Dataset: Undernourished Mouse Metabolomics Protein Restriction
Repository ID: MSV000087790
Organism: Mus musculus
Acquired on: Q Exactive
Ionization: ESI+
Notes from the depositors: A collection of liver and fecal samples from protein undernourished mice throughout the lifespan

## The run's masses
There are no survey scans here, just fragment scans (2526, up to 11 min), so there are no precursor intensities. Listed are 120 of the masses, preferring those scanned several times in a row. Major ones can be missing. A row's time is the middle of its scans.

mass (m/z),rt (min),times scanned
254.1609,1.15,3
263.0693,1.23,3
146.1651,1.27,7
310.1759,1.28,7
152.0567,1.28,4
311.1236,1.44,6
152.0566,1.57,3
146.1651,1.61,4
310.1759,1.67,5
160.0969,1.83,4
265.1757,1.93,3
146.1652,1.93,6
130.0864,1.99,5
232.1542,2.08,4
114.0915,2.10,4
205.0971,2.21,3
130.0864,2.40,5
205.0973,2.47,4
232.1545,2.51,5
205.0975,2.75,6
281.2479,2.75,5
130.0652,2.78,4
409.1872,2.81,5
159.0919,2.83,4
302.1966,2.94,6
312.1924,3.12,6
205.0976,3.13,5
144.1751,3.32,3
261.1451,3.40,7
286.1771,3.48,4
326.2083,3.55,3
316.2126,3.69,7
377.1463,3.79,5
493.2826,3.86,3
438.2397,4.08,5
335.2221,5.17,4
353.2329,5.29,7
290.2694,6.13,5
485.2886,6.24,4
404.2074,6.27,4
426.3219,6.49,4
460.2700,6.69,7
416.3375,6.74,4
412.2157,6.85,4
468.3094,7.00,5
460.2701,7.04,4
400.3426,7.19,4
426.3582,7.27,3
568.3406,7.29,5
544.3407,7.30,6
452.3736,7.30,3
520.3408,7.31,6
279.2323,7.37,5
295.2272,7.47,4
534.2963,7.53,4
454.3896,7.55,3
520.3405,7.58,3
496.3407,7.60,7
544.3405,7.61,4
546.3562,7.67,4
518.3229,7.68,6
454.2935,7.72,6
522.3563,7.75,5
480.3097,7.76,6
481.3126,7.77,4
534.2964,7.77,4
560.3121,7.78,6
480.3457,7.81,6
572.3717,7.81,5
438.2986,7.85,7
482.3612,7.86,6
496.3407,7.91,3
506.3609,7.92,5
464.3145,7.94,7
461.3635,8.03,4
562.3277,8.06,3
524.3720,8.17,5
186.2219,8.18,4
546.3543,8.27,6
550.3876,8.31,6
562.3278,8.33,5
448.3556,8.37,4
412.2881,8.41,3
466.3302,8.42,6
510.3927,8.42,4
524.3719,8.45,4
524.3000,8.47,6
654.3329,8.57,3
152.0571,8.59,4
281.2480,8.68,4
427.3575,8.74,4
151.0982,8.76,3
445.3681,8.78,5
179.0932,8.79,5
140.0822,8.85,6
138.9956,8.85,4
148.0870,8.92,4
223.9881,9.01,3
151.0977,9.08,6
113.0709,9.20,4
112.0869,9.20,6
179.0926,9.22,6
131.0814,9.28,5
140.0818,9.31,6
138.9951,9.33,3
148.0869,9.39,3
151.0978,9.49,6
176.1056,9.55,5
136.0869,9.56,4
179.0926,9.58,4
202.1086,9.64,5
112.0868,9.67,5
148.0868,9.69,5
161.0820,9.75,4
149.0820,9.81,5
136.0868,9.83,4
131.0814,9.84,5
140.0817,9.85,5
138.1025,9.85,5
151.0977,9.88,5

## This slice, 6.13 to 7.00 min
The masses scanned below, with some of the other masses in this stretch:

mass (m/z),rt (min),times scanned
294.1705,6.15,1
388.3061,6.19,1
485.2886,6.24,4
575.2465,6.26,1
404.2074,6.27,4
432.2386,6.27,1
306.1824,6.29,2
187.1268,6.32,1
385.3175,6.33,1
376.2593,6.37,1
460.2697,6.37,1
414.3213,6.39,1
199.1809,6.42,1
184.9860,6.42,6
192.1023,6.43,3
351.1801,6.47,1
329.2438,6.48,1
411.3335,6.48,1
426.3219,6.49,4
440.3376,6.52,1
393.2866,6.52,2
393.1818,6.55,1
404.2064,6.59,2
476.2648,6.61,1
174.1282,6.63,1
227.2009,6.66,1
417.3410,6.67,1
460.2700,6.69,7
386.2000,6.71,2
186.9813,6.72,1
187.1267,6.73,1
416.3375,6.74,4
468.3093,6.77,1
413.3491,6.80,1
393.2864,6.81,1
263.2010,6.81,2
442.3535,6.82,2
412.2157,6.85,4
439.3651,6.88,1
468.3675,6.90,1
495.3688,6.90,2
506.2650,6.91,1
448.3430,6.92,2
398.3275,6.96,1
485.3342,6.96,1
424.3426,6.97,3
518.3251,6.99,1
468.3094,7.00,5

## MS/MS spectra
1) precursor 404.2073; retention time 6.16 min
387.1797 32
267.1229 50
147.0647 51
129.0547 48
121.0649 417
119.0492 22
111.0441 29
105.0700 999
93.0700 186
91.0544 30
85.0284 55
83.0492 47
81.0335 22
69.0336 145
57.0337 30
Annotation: Likely formula C22H26O6 ([M+NH4]+, ion C22H30NO6+).
Structure candidates for C22H26O6 [M+NH4]+, most likely first: Cc1ccc(C2OC3COC(c4ccc(C)cc4)OC3C(C(O)CO)O2)cc1 0.47; Cc1ccc(C2OCC(C(O)C(O)C3COC(c4ccc(C)cc4)O3)O2)cc1 0.09; Cc1ccccc1C1OC2COC(c3ccccc3C)OC2C(C(O)CO)O1 0.04; Cc1ccc(C2OCC(C3OC(c4ccc(C)cc4)OC3C(O)CO)O2)cc1 0.03; other 0.37
Annotated peaks: 69.0336 = C4H5O+; 83.0492 = C5H7O+; 85.0284 = C4H5O2+; 93.0700 = C7H9+; 105.0700 = C8H9+; 121.0649 = C8H9O+; 129.0547 = C6H9O3+; 147.0647 = C6H11O4+; 267.1229 = C14H19O5+

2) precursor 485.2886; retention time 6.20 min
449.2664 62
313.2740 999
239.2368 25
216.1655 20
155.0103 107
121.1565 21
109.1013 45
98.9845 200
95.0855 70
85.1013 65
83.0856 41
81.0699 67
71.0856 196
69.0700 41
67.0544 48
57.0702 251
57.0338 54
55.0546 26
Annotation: A weak lead: LPG 16:0, C22H45O9P, [M+H]+.
Annotated peaks: 57.0338 = C3H5O+; 57.0702 = C4H9+; 67.0544 = C5H7+; 69.0700 = C5H9+; 71.0856 = C5H11+; 81.0699 = C6H9+; 83.0856 = C6H11+; 85.1013 = C6H13+; 95.0855 = C7H11+; 98.9845 = H4O4P+; 109.1013 = C8H13+; 155.0103 = C3H8O5P+; 313.2740 = C19H37O3+; 449.2664 = C22H42O7P+ (2 H2O lost)

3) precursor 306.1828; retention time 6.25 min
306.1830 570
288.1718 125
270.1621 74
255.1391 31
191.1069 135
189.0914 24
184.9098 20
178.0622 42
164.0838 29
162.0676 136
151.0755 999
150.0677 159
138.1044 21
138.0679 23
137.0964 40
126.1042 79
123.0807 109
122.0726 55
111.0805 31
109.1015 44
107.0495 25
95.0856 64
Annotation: Mass differences fit H2O to 288.1718. By mass alone: 123.0807 C8H11O+, 95.0856 C7H11+. Ranked ion formulas (unconfirmed): C14H29NO4P+, score 0.12; C16H24N3O3+, score 0.11.

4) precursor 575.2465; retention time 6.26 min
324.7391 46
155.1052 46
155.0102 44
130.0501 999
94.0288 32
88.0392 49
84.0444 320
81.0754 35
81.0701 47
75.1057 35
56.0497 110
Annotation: By mass alone: 130.0501 C5H8NO3+, 84.0444 C4H6NO+, 56.0497 C3H6N+. Often a marker: 84.0444 (glutamate or glutamine fragment); isomers are possible.

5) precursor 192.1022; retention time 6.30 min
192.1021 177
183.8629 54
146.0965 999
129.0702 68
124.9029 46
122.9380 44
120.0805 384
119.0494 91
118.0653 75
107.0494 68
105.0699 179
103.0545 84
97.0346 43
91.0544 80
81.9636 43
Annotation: Level 3: related to the [M+H]+ ion of 2-Hydroxy-N-phenylpropanamide, CC(O)C(=O)Nc1ccccc1, with +C2H2 (+26.0157 Da). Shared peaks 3, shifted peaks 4. That gives C11H13NO2 ([M+H]+). Reads as C2H2 more (two carbons and a double bond). Treat the relationship as a lead only.
Annotated peaks: 91.0544 = C7H7+; 103.0545 = C8H7+ (C3H7NO2 lost); 105.0699 = C8H9+ (C3H5NO2 lost); 118.0653 = C8H8N+ (C3H6O2 lost); 120.0805 = C8H10N+ (C3H4O2 lost); 129.0702 = C10H9+ (CH5NO2 lost); 146.0965 = C10H12N+ (CH2O2 lost); 192.1021 = C11H14NO2+ precursor

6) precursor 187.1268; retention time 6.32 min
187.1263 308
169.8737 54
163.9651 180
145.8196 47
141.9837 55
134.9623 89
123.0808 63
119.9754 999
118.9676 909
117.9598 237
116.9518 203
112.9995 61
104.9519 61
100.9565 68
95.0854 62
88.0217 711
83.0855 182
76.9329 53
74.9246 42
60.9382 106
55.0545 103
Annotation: Best ion formula, uncertain: C9H19N2S+. Some main peaks are unassigned, so the spectrum may be mixed.

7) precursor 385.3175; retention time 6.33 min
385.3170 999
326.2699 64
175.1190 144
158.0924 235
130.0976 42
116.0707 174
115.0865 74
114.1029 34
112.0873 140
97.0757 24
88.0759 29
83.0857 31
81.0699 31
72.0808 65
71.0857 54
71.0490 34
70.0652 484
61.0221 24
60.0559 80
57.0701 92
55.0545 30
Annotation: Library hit: C14:0 N-Acyl Arginine; C20H40N4O3; [M+H]+; CCCCCCCCCCCCCC(=O)NC(CCCN=C(N)N)C(=O)O. Chain isomers are possible.
Annotated peaks: 55.0545 = C4H7+; 57.0701 = C4H9+; 70.0652 = C4H8N+; 71.0490 = C4H7O+; 71.0857 = C5H11+; 72.0808 = C4H10N+; 81.0699 = C6H9+; 83.0857 = C6H11+; 88.0759 = C4H10NO+; 97.0757 = C5H9N2+; 112.0873 = C5H10N3+; 114.1029 = C5H12N3+; 115.0865 = C5H11N2O+; 116.0707 = C5H10NO2+; 130.0976 = C5H12N3O+; 158.0924 = C6H12N3O2+; 175.1190 = C6H15N4O2+; 326.2699 = C19H36NO3+ (CH5N3 lost); 385.3170 = C20H41N4O3+ precursor

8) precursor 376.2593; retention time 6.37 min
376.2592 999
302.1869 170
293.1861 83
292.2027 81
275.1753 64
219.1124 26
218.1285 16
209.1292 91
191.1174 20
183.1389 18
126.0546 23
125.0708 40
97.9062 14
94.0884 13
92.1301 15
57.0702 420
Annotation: Likely CC(C)(C)C(=O)Nc1cc(NC(=O)C(C)(C)C)cc(NC(=O)C(C)(C)C)c1 (C21H33N3O3, [M+H]+). Class: Benzene and substituted derivatives.
Structure candidates for C21H33N3O3 [M+H]+, most likely first: CC(C)(C)C(=O)Nc1cc(NC(=O)C(C)(C)C)cc(NC(=O)C(C)(C)C)c1 0.75; other 0.25
Annotated peaks: 57.0702 = C4H9+ from *C(C)(C)C; 125.0708 = C6H9N2O+; 126.0546 = C6H8NO2+; 183.1389 = C11H19O2+; 191.1174 = C11H15N2O+; 209.1292 = C11H17N2O2+; 219.1124 = C12H15N2O2+; 275.1753 = C16H23N2O2+ from *c1cc(NC(=O)C(C)(C)C)cc(NC(=O)C(C)(C)C)c1; 292.2027 = C16H26N3O2+ from *Nc1cc(NC(=O)C(C)(C)C)cc(NC(=O)C(C)(C)C)c1; 293.1861 = C16H25N2O3+ (C5H9N lost); 302.1869 = C17H24N3O2+ (C4H10O lost); 376.2592 = C21H34N3O3+ precursor

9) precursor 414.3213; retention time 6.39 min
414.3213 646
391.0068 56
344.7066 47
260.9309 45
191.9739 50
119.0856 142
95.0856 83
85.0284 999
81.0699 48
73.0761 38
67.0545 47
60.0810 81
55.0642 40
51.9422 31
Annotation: acylcarnitine; CAR 16:1;O; C23H43NO5; [M+H]+.
Annotated peaks: 60.0810 = C3H10N+; 67.0545 = C5H7+; 81.0699 = C6H9+; 85.0284 = C4H5O2+; 95.0856 = C7H11+; 119.0856 = C9H11+; 414.3213 = C23H44NO5+ precursor

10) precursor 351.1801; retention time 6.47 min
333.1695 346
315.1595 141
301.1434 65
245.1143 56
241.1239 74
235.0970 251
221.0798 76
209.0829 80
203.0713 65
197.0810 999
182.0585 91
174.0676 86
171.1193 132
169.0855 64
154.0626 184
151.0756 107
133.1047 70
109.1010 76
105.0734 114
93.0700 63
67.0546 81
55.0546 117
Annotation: Likely formula C19H26O6 ([M+H]+, ion C19H27O6+). Class: Prenol lipids.
Annotated peaks: 55.0546 = C4H7+; 67.0546 = C5H7+; 93.0700 = C7H9+; 109.1010 = C8H13+; 151.0756 = C9H11O2+; 154.0626 = C8H10O3+•; 169.0855 = C9H13O3+; 197.0810 = C10H13O4+; 203.0713 = C12H11O3+; 235.0970 = C13H15O4+; 301.1434 = C18H21O4+; 315.1595 = C19H23O4+ (2 H2O lost); 333.1695 = C19H25O5+ (H2O lost)

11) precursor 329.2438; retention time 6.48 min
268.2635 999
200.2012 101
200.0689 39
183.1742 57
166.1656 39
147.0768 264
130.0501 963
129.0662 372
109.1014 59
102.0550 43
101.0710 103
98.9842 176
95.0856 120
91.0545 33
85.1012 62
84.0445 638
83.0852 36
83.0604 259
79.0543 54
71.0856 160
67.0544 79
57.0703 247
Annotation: [M+H]+ of C17H32N2O4; probably 5-amino-2-(dodecanoylamino)-5-oxopentanoic acid, CCCCCCCCCCCC(=O)NC(CCC(N)=O)C(=O)O or a near isomer. Class: Carboxylic acids and derivatives.
Annotated peaks: 57.0703 = C4H9+; 67.0544 = C5H7+; 71.0856 = C5H11+; 79.0543 = C6H7+; 83.0604 = C4H7N2+; 84.0445 = C4H6NO+; 85.1012 = C6H13+; 95.0856 = C7H11+; 101.0710 = C4H9N2O+; 102.0550 = C4H8NO2+; 109.1014 = C8H13+; 129.0662 = C5H9N2O2+; 130.0501 = C5H8NO3+; 147.0768 = C5H11N2O3+; 183.1742 = C12H23O+; 200.2012 = C12H26NO+

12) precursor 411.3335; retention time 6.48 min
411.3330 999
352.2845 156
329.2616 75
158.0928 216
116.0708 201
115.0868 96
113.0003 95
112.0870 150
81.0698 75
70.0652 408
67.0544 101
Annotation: A weak lead: FA 16:1 amide of arginine, C22H42N4O3, [M+H]+.
Annotated peaks: 67.0544 = C5H7+; 70.0652 = C4H8N+; 81.0698 = C6H9+; 112.0870 = C5H10N3+; 115.0868 = C5H11N2O+; 116.0708 = C5H10NO2+; 158.0928 = C6H12N3O2+; 352.2845 = C21H38NO3+ (CH5N3 lost); 411.3330 = C22H43N4O3+ precursor

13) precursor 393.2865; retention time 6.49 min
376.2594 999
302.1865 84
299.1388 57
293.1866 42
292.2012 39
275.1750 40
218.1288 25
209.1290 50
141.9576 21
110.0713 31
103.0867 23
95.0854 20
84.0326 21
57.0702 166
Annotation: Tentatively CC(C)(C)C(=O)Nc1cc(NC(=O)C(C)(C)C)cc(NC(=O)C(C)(C)C)c1 (C21H33N3O3, [M+NH4]+).
Structure candidates for C21H33N3O3 [M+NH4]+, most likely first: CC(C)(C)C(=O)Nc1cc(NC(=O)C(C)(C)C)cc(NC(=O)C(C)(C)C)c1 0.59; other 0.41
Annotated peaks: 57.0702 = C4H9+; 209.1290 = C11H17N2O2+; 275.1750 = C16H23N2O2+; 293.1866 = C16H25N2O3+; 376.2594 = C21H34N3O3+ (NH3 lost)

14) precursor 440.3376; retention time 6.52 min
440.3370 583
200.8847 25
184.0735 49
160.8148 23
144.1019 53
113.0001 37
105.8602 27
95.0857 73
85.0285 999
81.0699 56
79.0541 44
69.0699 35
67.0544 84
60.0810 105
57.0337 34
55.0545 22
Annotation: acylcarnitine; CAR 18:2;O; C25H45NO5; [M+H]+.
Annotated peaks: 60.0810 = C3H10N+; 67.0544 = C5H7+; 79.0541 = C6H7+; 81.0699 = C6H9+; 85.0285 = C4H5O2+; 95.0857 = C7H11+; 144.1019 = C7H14NO2+; 440.3370 = C25H46NO5+ precursor

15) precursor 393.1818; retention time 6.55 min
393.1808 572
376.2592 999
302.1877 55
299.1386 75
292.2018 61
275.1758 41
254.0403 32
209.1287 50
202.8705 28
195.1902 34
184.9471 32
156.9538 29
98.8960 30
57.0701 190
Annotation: Best ion formula, uncertain: C23H25N2O4+. This scan alone may not settle the call. Some main peaks are unassigned, so the spectrum may be mixed.

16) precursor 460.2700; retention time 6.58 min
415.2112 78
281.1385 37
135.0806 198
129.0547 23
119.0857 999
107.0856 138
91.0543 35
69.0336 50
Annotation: Best ion formula, uncertain: C26H38NO6+. This scan alone may not settle the call.
Annotated peaks: 69.0336 = C4H5O+; 107.0856 = C8H11+; 119.0857 = C9H11+; 135.0806 = C9H11O+; 415.2112 = C24H31O6+ (C2H7N lost)

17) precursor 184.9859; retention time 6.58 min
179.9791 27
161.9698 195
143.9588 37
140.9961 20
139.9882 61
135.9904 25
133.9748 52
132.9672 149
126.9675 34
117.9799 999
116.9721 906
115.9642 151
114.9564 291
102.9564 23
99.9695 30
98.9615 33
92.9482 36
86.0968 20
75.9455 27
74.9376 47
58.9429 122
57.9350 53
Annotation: Likely inorganic or metal-containing ion.

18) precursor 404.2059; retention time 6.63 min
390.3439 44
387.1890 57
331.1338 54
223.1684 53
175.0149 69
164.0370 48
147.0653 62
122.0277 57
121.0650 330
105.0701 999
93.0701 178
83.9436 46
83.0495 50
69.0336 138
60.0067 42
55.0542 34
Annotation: Likely formula C22H26O6 ([M+NH4]+, ion C22H30NO6+).
Structure candidates for C22H26O6 [M+NH4]+, most likely first: Cc1ccc(C2OC3COC(c4ccc(C)cc4)OC3C(C(O)CO)O2)cc1 0.47; Cc1ccc(C2OCC(C(O)C(O)C3COC(c4ccc(C)cc4)O3)O2)cc1 0.09; Cc1ccccc1C1OC2COC(c3ccccc3C)OC2C(C(O)CO)O1 0.04; Cc1ccc(C2OCC(C3OC(c4ccc(C)cc4)OC3C(O)CO)O2)cc1 0.03; other 0.37
Annotated peaks: 69.0336 = C4H5O+; 83.0495 = C5H7O+; 93.0701 = C7H9+; 105.0701 = C8H9+; 121.0650 = C8H9O+; 147.0653 = C6H11O4+

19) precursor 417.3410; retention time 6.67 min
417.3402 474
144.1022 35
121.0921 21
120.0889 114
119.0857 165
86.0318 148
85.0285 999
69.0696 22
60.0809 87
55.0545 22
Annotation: Composition C23H46NO5+; not identified further. Class: Fatty Acyls. The selected precursor is its M+1 isotope peak.

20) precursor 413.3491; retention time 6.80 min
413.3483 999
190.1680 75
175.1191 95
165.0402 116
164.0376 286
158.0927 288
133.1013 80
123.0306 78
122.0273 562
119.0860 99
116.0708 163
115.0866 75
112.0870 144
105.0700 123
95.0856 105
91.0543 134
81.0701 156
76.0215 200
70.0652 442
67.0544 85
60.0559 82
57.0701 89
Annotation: Best ion formula, uncertain: C22H45N4O3+. Class: Carboxylic acids and derivatives. This scan alone may not settle the call.
Annotated peaks: 57.0701 = C4H9+; 67.0544 = C5H7+; 70.0652 = C4H8N+; 81.0701 = C6H9+; 91.0543 = C7H7+; 95.0856 = C7H11+; 105.0700 = C8H9+; 112.0870 = C5H10N3+; 115.0866 = C5H11N2O+; 116.0708 = C5H10NO2+; 119.0860 = C9H11+; 133.1013 = C10H13+; 158.0927 = C6H12N3O2+; 175.1191 = C6H15N4O2+; 413.3483 = C22H45N4O3+ precursor

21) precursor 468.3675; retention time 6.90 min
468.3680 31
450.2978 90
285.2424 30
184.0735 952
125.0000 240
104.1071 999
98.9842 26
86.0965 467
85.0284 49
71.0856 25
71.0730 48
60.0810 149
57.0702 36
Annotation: By mass alone: 104.1071 C5H14NO+, 86.0965 C5H12N+, 60.0810 C3H10N+. Often a marker: 104.1071 (choline); isomers are possible.

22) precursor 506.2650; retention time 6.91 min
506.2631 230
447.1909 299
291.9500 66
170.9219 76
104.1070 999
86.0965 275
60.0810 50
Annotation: A weak lead: LPC 14:0, C22H46NO7P, [M+K]+.
Annotated peaks: 60.0810 = C3H10N+; 86.0965 = C5H12N+; 104.1070 = C5H14NO+; 447.1909 = C19H37KO7P+ (C3H9N lost); 506.2631 = C22H46KNO7P+ precursor

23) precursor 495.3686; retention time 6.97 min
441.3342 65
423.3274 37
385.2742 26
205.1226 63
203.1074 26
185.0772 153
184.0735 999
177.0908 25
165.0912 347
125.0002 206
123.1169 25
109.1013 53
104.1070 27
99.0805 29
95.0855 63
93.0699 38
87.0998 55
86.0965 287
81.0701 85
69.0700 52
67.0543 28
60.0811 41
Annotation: By mass alone: 109.1013 C8H13+, 95.0855 C7H11+, 86.0965 C5H12N+, 81.0701 C6H9+, 69.0700 C5H9+.

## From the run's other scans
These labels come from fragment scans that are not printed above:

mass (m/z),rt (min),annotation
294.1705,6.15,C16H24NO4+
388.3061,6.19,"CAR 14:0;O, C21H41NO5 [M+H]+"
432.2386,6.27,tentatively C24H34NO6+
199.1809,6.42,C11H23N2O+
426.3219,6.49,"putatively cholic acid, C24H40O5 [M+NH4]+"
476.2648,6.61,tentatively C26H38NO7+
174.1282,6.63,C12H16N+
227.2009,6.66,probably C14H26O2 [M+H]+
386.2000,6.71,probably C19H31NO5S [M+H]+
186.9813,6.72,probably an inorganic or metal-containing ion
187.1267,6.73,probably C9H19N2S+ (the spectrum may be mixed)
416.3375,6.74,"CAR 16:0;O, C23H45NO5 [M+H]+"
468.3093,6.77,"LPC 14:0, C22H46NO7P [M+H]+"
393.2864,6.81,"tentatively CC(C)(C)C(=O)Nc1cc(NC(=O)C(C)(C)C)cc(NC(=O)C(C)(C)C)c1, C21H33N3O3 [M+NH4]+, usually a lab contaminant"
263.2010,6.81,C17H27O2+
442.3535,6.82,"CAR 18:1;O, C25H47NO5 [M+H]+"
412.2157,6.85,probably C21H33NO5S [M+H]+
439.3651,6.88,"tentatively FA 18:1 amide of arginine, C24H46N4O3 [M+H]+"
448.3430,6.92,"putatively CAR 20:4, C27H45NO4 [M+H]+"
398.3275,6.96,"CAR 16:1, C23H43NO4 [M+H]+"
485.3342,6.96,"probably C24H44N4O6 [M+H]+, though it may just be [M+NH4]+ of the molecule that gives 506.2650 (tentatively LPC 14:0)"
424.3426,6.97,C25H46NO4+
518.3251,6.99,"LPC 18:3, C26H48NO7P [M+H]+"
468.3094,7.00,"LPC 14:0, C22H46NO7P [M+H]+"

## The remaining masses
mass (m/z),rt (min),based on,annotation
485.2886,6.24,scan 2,"tentatively LPG 16:0, C22H45O9P [M+H]+"
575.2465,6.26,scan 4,no label
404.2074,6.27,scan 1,probably C22H26O6 [M+NH4]+
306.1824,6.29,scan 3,no label
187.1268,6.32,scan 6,tentatively C9H19N2S+ (the spectrum may be mixed)
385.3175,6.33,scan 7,"putatively C14:0 N-Acyl Arginine or an isomer, C20H40N4O3 [M+H]+"
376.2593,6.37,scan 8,"likely CC(C)(C)C(=O)Nc1cc(NC(=O)C(C)(C)C)cc(NC(=O)C(C)(C)C)c1, C21H33N3O3 [M+H]+, usually a lab contaminant"
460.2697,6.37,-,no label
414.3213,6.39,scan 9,"CAR 16:1;O, C23H43NO5 [M+H]+"
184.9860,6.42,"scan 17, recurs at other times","probably an inorganic or metal-containing ion (perhaps background, or a peak's tail)"
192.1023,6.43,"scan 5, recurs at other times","probably C11H13NO2 [M+H]+ (perhaps background, or a peak's tail)"
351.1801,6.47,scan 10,probably C19H26O6 [M+H]+
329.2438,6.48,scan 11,"likely 5-amino-2-(dodecanoylamino)-5-oxopentanoic acid or an isomer, C17H32N2O4 [M+H]+"
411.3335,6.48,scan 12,"tentatively FA 16:1 amide of arginine, C22H42N4O3 [M+H]+"
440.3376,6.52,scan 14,"CAR 18:2;O, C25H45NO5 [M+H]+"
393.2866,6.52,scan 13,"tentatively CC(C)(C)C(=O)Nc1cc(NC(=O)C(C)(C)C)cc(NC(=O)C(C)(C)C)c1, C21H33N3O3 [M+NH4]+, usually a lab contaminant"
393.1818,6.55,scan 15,tentatively C23H25N2O4+ (the spectrum may be mixed)
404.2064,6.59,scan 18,probably C22H26O6 [M+NH4]+
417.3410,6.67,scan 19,perhaps an isotope peak of C23H46NO5+
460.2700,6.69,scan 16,tentatively C26H38NO6+
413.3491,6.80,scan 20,tentatively C22H45N4O3+
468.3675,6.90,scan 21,no label
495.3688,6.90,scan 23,no label
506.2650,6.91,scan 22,"tentatively LPC 14:0, C22H46NO7P [M+K]+"